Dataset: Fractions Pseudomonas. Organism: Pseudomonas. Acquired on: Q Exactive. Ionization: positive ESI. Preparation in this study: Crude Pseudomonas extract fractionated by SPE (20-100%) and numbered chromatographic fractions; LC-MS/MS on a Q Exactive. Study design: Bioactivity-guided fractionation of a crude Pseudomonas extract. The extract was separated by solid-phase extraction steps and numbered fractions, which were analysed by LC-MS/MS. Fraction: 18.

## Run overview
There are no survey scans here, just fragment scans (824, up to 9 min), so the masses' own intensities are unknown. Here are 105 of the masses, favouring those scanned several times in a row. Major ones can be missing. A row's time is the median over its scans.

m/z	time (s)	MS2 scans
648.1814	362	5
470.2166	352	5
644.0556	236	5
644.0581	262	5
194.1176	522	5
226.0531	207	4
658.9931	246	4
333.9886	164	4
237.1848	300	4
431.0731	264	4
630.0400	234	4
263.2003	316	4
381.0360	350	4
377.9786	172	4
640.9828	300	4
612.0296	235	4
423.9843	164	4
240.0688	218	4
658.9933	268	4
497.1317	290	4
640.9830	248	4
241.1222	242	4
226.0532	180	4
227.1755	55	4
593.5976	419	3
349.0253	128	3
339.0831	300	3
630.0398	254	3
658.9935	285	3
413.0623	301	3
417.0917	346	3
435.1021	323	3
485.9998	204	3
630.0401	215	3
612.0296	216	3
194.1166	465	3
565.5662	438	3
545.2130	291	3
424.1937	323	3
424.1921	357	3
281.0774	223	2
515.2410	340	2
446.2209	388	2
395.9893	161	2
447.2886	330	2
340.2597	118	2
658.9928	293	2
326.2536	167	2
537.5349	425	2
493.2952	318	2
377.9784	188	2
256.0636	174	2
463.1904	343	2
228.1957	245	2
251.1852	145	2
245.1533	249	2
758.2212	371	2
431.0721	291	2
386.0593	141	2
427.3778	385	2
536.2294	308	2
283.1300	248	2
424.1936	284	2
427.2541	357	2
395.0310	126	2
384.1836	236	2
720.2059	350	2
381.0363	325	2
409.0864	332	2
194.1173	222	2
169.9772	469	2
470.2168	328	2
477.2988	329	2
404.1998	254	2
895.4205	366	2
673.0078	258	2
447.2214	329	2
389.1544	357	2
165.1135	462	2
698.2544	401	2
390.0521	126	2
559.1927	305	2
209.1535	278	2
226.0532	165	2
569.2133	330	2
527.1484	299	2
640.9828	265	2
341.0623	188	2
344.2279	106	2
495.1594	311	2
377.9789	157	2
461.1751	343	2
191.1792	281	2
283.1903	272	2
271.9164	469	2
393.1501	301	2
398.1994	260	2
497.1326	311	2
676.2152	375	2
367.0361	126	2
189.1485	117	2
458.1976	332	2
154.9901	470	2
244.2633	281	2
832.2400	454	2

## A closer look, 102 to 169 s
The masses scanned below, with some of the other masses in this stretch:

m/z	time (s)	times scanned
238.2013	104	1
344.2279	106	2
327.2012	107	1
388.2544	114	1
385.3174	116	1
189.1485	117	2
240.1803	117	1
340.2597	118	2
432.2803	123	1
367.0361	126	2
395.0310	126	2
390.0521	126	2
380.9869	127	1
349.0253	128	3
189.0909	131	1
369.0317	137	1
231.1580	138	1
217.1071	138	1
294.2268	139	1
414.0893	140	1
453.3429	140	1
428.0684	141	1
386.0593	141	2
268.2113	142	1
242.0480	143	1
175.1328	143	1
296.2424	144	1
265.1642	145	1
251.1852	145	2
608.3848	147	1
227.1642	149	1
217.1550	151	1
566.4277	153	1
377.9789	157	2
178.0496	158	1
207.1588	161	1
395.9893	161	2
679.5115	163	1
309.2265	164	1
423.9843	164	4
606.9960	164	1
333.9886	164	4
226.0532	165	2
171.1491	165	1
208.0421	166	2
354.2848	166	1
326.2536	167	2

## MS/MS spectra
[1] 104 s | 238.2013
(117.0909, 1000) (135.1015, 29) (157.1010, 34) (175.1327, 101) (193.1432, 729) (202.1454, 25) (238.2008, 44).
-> Best ion formula, uncertain: C11H28NO4+. Likely class: Organooxygen compounds.
Candidates for C11H24O4 [M+NH4]+, with the chance of each:
1-[1-(1-ethoxypropan-2-yloxy)propan-2-yloxy]propan-2-ol, CCOCC(C)OCC(C)OCC(C)O 0.13
3-[3-(3-ethoxypropoxy)propoxy]propan-1-ol, CCOCCCOCCCOCCCO 0.05
not listed 0.82
Assigned peaks:
238.2008 = C11H28NO4+ precursor
193.1432 = C9H21O4+ (loss of C2H7N)
175.1327 = C9H19O3+
117.0909 = C6H13O2+

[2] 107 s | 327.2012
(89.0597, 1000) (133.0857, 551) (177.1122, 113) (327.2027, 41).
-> Best structure, with high confidence: heptaethylene glycol, OCCOCCOCCOCCOCCOCCOCCO (C14H30O8, [M+H]+). Likely class: Organooxygen compounds.
Candidates for C14H30O8 [M+H]+, with the chance of each:
heptaethylene glycol, OCCOCCOCCOCCOCCOCCOCCO 0.98
not listed 0.02
Assigned peaks:
327.2027 = C14H31O8+ precursor
177.1122 = C8H17O4+ from *CCOCCOCCOCCO
133.0857 = C6H13O3+ from *CCOCCOCCO
89.0597 = C4H9O2+ from *CCOCCO

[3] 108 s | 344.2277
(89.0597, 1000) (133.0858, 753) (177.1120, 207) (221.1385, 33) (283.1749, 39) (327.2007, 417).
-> Elutes with scan 2, and together they fit one molecule, C14H30O8, as [M+H]+ there and [M+NH4]+ here. Best structure, with high confidence: heptaethylene glycol, OCCOCCOCCOCCOCCOCCOCCO (C14H30O8, [M+NH4]+). Likely class: Organooxygen compounds.
Candidates for C14H30O8 [M+NH4]+, with the chance of each:
heptaethylene glycol, OCCOCCOCCOCCOCCOCCOCCO 0.96
not listed 0.04
Assigned peaks:
327.2007 = C14H31O8+ (loss of NH3)
177.1120 = C8H17O4+ from *CCOCCOCCOCCO
133.0858 = C6H13O3+ from *CCOCCOCCO
89.0597 = C4H9O2+ from *CCOCCO

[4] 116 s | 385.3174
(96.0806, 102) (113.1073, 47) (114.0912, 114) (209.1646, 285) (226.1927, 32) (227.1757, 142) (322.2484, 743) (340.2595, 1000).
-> Precursor loses C2H7N to 340.2595. Tentative formulas, best first: C20H41N4O3+ 0.70. The first would be C20H40N4O3 as [M+H]+. Assuming C20H41N4O3+: peaks explained: 340.2595 C18H34N3O3+, 322.2484 C18H32N3O2+, 227.1757 C12H23N2O2+, 209.1646 C12H21N2O+, 114.0912 C6H12NO+, 113.1073 C6H13N2+, 96.0806 C6H10N+.

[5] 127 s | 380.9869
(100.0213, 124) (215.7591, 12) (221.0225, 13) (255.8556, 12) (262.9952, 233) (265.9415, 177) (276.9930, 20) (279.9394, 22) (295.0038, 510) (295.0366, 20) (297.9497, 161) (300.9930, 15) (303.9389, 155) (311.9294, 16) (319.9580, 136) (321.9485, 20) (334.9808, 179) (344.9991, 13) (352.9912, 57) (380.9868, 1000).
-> Precursor loses CO to 352.9912, CH2O2 to 334.9808.

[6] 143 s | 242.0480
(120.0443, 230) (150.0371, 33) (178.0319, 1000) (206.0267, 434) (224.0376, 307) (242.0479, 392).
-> Likely formula C10H11NO4S ([M+H]+, ion C10H12NO4S+).
Candidates for C10H11NO4S [M+H]+, with the chance of each:
O=C(O)c1ccccc1NC(CS)C(=O)O (in silico) 0.08
Oc1ccccc1C1=NC(O)(C(O)O)CS1 (in silico) 0.04
not listed 0.88
Assigned peaks:
242.0479 = C10H12NO4S+ precursor
224.0376 = C10H10NO3S+ (loss of H2O)
206.0267 = C10H8NO2S+ (loss of 2 H2O)
178.0319 = C9H8NOS+ (loss of CH2O2 + H2O)
120.0443 = C7H6NO+

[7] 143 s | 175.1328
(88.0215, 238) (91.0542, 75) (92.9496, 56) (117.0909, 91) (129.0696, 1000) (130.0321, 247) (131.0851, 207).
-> Best ion formula, uncertain: C9H19O3+. Much of the strong signal is not assigned to this ion.

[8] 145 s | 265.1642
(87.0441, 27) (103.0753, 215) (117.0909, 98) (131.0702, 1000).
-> Likely formula C12H24O6 ([M+H]+, ion C12H25O6+).
Candidates for C12H24O6 [M+H]+, with the chance of each:
CC(O)COC(C)COC(C)COC(C)C(=O)O (in silico) 0.15
2-[2-(2-hydroxypropoxy)propoxy]propyl 2-hydroxypropanoate, CC(O)COC(C)COC(C)COC(=O)C(C)O 0.05
18-Crown-6, C1COCCOCCOCCOCCOCCO1 0.03
not listed 0.77
Assigned peaks:
131.0702 = C6H11O3+
117.0909 = C6H13O2+
103.0753 = C5H11O2+

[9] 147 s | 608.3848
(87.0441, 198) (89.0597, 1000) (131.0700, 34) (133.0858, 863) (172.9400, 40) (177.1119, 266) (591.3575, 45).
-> C26H54O14, [M+NH4]+: HO-PEG13-OH or an isomer (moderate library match). OCCOCCOCCOCCOCCOCCOCCOCCOCCOCCOCCOCCOCCO.
Assigned peaks:
177.1119 = C8H17O4+
133.0858 = C6H13O3+
89.0597 = C4H9O2+
87.0441 = C4H7O2+

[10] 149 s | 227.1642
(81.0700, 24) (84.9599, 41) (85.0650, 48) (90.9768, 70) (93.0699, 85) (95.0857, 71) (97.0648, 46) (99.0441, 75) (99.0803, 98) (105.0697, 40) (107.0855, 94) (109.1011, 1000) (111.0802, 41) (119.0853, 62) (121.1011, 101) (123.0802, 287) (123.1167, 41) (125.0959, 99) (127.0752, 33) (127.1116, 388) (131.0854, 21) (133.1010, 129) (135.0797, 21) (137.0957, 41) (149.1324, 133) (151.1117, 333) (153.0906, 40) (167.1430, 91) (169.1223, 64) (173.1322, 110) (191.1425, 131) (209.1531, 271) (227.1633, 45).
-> Likely formula C13H22O3 ([M+H]+, ion C13H23O3+).
Candidates for C13H22O3 [M+H]+, with the chance of each:
6,6-dimethyl-2,5,10-undecanetrione, CC(=O)CCCC(C)(C)C(=O)CCC(C)=O 0.19
not listed 0.81
Assigned peaks:
227.1633 = C13H23O3+ precursor
209.1531 = C13H21O2+ (loss of H2O)
191.1425 = C13H19O+ (loss of 2 H2O)
173.1322 = C13H17+ (loss of 3 H2O)
169.1223 = C10H17O2+ (loss of C3H6O)
167.1430 = C11H19O+ (loss of C2H4O2)
151.1117 = C10H15O+ (loss of C3H8O2)
149.1324 = C11H17+ (loss of C2H6O3)
137.0957 = C9H13O+ (loss of C4H10O2)
133.1010 = C10H13+
127.1116 = C8H15O+
125.0959 = C8H13O+
123.1167 = C9H15+
123.0802 = C8H11O+
121.1011 = C9H13+
119.0853 = C9H11+
111.0802 = C7H11O+
109.1011 = C8H13+
107.0855 = C8H11+
99.0803 = C6H11O+
99.0441 = C5H7O2+
97.0648 = C6H9O+
95.0857 = C7H11+
93.0699 = C7H9+
85.0650 = C5H9O+

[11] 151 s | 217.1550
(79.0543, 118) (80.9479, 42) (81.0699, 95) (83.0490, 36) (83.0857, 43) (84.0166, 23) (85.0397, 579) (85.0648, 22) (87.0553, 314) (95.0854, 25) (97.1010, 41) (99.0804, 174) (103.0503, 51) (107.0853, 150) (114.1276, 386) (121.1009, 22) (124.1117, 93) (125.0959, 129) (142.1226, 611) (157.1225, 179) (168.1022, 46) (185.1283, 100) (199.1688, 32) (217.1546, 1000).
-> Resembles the [M+NH4]+ spectrum of prima-1 (O=C1C2CCN(CC2)C1(CO)CO, m/z 203.1390); the precursor differs by +CH2. (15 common, 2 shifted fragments) Likely C10H17NO3, observed as [M+NH4]+. The formula is firmer than the structure.
Assigned peaks:
217.1546 = C10H21N2O3+ precursor
185.1283 = C9H17N2O2+ (loss of CH4O)
168.1022 = C9H14NO2+
157.1225 = C9H17O2+ (loss of CH4N2O)
142.1226 = C8H16NO+ (loss of C2H5NO2)
125.0959 = C8H13O+ (loss of C2H8N2O2)
124.1117 = C8H14N+ (loss of C2H7NO3)
121.1009 = C9H13+
114.1276 = C7H16N+
107.0853 = C8H11+
103.0503 = C3H7N2O2+
99.0804 = C6H11O+
97.1010 = C7H13+
95.0854 = C7H11+
87.0553 = C3H7N2O+
85.0397 = C3H5N2O+
83.0857 = C6H11+
83.0490 = C5H7O+
81.0699 = C6H9+
79.0543 = C6H7+

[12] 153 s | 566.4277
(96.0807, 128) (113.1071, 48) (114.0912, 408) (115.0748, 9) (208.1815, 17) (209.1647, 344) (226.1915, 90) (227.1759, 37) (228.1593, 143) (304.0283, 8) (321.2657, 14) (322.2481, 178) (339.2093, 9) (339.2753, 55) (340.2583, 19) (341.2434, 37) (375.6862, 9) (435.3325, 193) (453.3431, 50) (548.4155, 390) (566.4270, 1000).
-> [M+H]+ of C30H55N5O5; best candidate, uncertain: O=C1CCCCCNC(=O)CCCCCNC(=O)CCCCCNC(=O)CCCCCNC(=O)CCCCCN1.
Candidates for C30H55N5O5 [M+H]+, with the chance of each:
O=C1CCCCCNC(=O)CCCCCNC(=O)CCCCCNC(=O)CCCCCNC(=O)CCCCCN1 0.58
not listed 0.42
Assigned peaks:
566.4270 = C30H56N5O5+ precursor
548.4155 = C30H54N5O4+ (loss of H2O)
453.3431 = C24H45N4O4+
435.3325 = C24H43N4O3+
341.2434 = C18H33N2O4+
340.2583 = C18H34N3O3+
339.2753 = C18H35N4O2+
322.2481 = C18H32N3O2+
228.1593 = C12H22NO3+
227.1759 = C12H23N2O2+
226.1915 = C12H24N3O+
209.1647 = C12H21N2O+
208.1815 = C12H22N3+
114.0912 = C6H12NO+
113.1071 = C6H13N2+
96.0807 = C6H10N+

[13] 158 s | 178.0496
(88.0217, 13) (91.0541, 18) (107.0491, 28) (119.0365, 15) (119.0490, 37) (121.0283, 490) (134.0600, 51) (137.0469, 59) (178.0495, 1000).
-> Composition C9H8NO3+; not identified further.
Candidates, with the chance of each:
m-Hydroxyhippuric acid, O=C(O)CNC(=O)c1cccc(O)c1 as [M+H-H2O]+ 0.22
Salicyluric acid, O=C(O)CNC(=O)c1ccccc1O as [M+H-H2O]+ 0.08
cyanomethyl 4-hydroxybenzoate, N#CCOC(=O)c1ccc(O)cc1 as [M+H]+ 0.05
4-Hydroxyhippuric acid, O=C(O)CNC(=O)c1ccc(O)cc1 as [M+H-H2O]+ 0.05
not listed 0.60
Assigned peaks:
178.0495 = C9H8NO3+ precursor
137.0469 = C7H7NO2+•
134.0600 = C8H8NO+ (loss of CO2)
121.0283 = C7H5O2+ (loss of C2H3NO)
119.0490 = C8H7O+ (loss of CHNO2)
107.0491 = C7H7O+ (loss of C2HNO2)

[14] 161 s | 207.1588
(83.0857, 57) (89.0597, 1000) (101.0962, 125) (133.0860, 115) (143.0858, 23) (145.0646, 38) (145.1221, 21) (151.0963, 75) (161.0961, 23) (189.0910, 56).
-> Best structure, with high confidence: Triethylene glycol monobutyl ether, CCCCOCCOCCOCCO (C10H22O4, [M+H]+). Likely class: Organooxygen compounds.
Candidates for C10H22O4 [M+H]+, with the chance of each:
Triethylene glycol monobutyl ether, CCCCOCCOCCOCCO 0.98
not listed 0.02
Assigned peaks:
151.0963 = C6H15O4+ from *OCCOCCOCCO
133.0860 = C6H13O3+ from *CCOCCOCCO
101.0962 = C6H13O+ from *CCOCCCC
89.0597 = C4H9O2+ from *CCOCCO
83.0857 = C6H11+

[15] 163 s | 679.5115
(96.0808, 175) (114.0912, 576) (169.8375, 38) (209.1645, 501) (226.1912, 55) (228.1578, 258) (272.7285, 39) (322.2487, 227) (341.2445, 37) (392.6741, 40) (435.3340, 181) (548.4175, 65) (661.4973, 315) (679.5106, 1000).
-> Composition C36H67N6O6+; not identified further. Likely class: Lactams.
Assigned peaks:
679.5106 = C36H67N6O6+ precursor
548.4175 = C30H54N5O4+
322.2487 = C18H32N3O2+
226.1912 = C12H24N3O+
209.1645 = C12H21N2O+
114.0912 = C6H12NO+
96.0808 = C6H10N+

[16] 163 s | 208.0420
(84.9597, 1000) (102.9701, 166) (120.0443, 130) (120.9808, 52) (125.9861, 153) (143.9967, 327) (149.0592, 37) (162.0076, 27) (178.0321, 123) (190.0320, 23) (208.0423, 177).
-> Likely calcium adduct ion: CaC4H14N3O2S+.

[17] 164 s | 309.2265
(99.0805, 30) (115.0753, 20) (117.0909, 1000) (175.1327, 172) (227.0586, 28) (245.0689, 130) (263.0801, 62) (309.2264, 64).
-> Likely formula C15H32O6 ([M+H]+, ion C15H33O6+). Likely class: Organooxygen compounds.
Candidates for C15H32O6 [M+H]+, with the chance of each:
PPG (5), CC(O)COC(C)COC(C)COC(C)COC(C)CO 0.20
OCCCOCCCOCCCOCCCOCCCO 0.10
CC(O)COCC(C)OC(C)COCC(C)OC(C)CO 0.08
CC(O)COC(C)COCC(C)OCC(C)OCC(C)O 0.05
CC(O)COCC(C)OCC(C)OCC(C)OCC(C)O (in silico) 0.03
not listed 0.54
Assigned peaks:
309.2264 = C15H33O6+ precursor
175.1327 = C9H19O3+
117.0909 = C6H13O2+

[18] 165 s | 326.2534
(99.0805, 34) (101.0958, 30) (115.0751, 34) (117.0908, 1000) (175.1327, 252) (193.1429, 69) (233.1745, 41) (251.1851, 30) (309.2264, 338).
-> Appears at about the same time as scan 17, and the two masses fit one molecule, C15H32O6, as [M+H]+ there and [M+NH4]+ here. Tentatively PPG (5), CC(O)COC(C)COC(C)COC(C)COC(C)CO or a related isomer (C15H32O6, [M+NH4]+). Likely class: Organooxygen compounds.
Candidates for C15H32O6 [M+NH4]+, with the chance of each:
PPG (5), CC(O)COC(C)COC(C)COC(C)COC(C)CO 0.33
OCCCOCCCOCCCOCCCOCCCO 0.22
CC(O)COCC(C)OCC(C)OCC(C)OCC(C)O (in silico) 0.06
CC(O)COC(C)COCC(C)OCC(C)OCC(C)O 0.04
CC(O)COCC(C)OC(C)COCC(C)OC(C)CO 0.03
not listed 0.32
Assigned peaks:
309.2264 = C15H33O6+ (loss of NH3)
233.1745 = C12H25O4+
193.1429 = C9H21O4+
175.1327 = C9H19O3+
117.0908 = C6H13O2+

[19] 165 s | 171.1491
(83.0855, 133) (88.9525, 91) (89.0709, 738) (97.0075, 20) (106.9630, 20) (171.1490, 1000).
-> Likely formula C9H18N2O ([M+H]+, ion C9H19N2O+).
Candidates for C9H18N2O [M+H]+, with the chance of each:
2-amino-N-cyclohexylpropanamide, CC(N)C(=O)NC1CCCCC1 0.08
2-(methylamino)-N-(1-methylcyclopentyl)acetamide, CNCC(=O)NC1(C)CCCC1 0.04
1-Cyclohexyl-3-ethylurea, CCNC(=O)NC1CCCCC1 0.04
not listed 0.84
Assigned peaks:
171.1490 = C9H19N2O+ precursor
89.0709 = C3H9N2O+ (loss of C6H10)
83.0855 = C6H11+ (loss of C3H8N2O)

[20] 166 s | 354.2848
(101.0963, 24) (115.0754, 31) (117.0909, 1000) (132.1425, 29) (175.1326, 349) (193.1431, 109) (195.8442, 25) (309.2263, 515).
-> Likely formula C17H36O6 ([M+NH4]+, ion C17H40NO6+). Likely class: Organooxygen compounds.
Candidates for C17H36O6 [M+NH4]+, with the chance of each:
CCOCC(C)OCC(C)OCC(C)OCC(C)OCC(C)O 0.43
CCOC(C)COC(C)COC(C)COC(C)COC(C)CO 0.11
CCOCCCOCCCOCCCOCCCOCCCO (in silico) 0.03
not listed 0.43
Assigned peaks:
309.2263 = C15H33O6+ (loss of C2H7N)
193.1431 = C9H21O4+
175.1326 = C9H19O3+
117.0909 = C6H13O2+

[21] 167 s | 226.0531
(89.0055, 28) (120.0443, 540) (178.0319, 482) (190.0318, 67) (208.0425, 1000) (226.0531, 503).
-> Likely formula C10H11NO3S ([M+H]+, ion C10H12NO3S+).
Candidates for C10H11NO3S [M+H]+, with the chance of each:
OCC1N=C(c2ccccc2O)SC1O (in silico) 0.05
Oc1ccccc1C1=NC(C(O)O)CS1 (in silico) 0.04
OCC1(O)CSC(c2ccccc2O)=N1 (in silico) 0.03
not listed 0.88
Assigned peaks:
226.0531 = C10H12NO3S+ precursor
208.0425 = C10H10NO2S+ (loss of H2O)
190.0318 = C10H8NOS+ (loss of 2 H2O)
178.0319 = C9H8NOS+ (loss of CH4O2)
120.0443 = C7H6NO+

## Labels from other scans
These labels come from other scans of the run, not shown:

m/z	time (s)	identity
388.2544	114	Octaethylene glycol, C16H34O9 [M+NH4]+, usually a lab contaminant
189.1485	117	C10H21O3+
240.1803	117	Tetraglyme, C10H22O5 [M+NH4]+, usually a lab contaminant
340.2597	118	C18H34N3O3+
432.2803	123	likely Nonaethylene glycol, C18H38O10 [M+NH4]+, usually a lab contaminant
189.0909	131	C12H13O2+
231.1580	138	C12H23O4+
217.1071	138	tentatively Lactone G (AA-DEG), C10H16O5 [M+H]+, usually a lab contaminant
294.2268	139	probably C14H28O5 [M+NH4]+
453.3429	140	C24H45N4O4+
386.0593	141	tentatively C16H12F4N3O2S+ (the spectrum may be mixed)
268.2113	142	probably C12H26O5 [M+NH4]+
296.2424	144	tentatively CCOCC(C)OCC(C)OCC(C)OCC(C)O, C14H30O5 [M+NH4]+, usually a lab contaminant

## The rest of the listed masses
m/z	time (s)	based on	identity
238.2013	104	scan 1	tentatively C11H28NO4+
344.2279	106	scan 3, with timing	probably [M+NH4]+ of the molecule that gives 327.2012 (heptaethylene glycol), usually a lab contaminant
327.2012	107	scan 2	heptaethylene glycol, C14H30O8 [M+H]+, usually a lab contaminant
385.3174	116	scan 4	unknown
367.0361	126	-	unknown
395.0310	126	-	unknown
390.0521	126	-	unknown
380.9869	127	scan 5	unknown
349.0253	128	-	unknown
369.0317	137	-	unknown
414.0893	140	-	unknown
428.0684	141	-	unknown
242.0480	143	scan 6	probably C10H11NO4S [M+H]+
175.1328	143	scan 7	tentatively C9H19O3+ (the spectrum may be mixed)
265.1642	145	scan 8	probably C12H24O6 [M+H]+
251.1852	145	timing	probably [M+H]+ of the molecule that gives 268.2113 (C12H26O5)
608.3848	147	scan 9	tentatively HO-PEG13-OH or an isomer, C26H54O14 [M+NH4]+, usually a lab contaminant
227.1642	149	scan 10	probably C13H22O3 [M+H]+
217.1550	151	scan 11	probably C10H17NO3 [M+NH4]+
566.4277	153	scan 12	tentatively O=C1CCCCCNC(=O)CCCCCNC(=O)CCCCCNC(=O)CCCCCNC(=O)CCCCCN1, C30H55N5O5 [M+H]+, usually a lab contaminant
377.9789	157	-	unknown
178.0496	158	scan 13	C9H8NO3+
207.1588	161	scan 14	Triethylene glycol monobutyl ether, C10H22O4 [M+H]+, usually a lab contaminant
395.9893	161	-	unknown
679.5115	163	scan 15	C36H67N6O6+
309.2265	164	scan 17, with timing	probably [M+H]+ of the molecule that gives 326.2536 (tentatively PPG (5) or an isomer), usually a lab contaminant
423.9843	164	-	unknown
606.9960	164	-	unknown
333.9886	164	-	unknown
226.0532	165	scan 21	probably C10H11NO3S [M+H]+
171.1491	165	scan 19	probably C9H18N2O [M+H]+
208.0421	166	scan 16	probably a calcium adduct ion
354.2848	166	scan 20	probably C17H36O6 [M+NH4]+
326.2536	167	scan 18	tentatively PPG (5) or an isomer, C15H32O6 [M+NH4]+, usually a lab contaminant

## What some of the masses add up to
- At 107 s, 2 masses probably come from one molecule, heptaethylene glycol (C14H30O8), usually a lab contaminant: 327.2012 [M+H]+ and 344.2279 [M+NH4]+.
- At 142 s, 2 masses probably come from one molecule, C12H26O5: 268.2113 [M+NH4]+ and 251.1852 [M+H]+.
- At 167 s, 2 masses probably come from one molecule, tentatively PPG (5) or an isomer (C15H32O6), usually a lab contaminant: 326.2536 [M+NH4]+ and 309.2265 [M+H]+.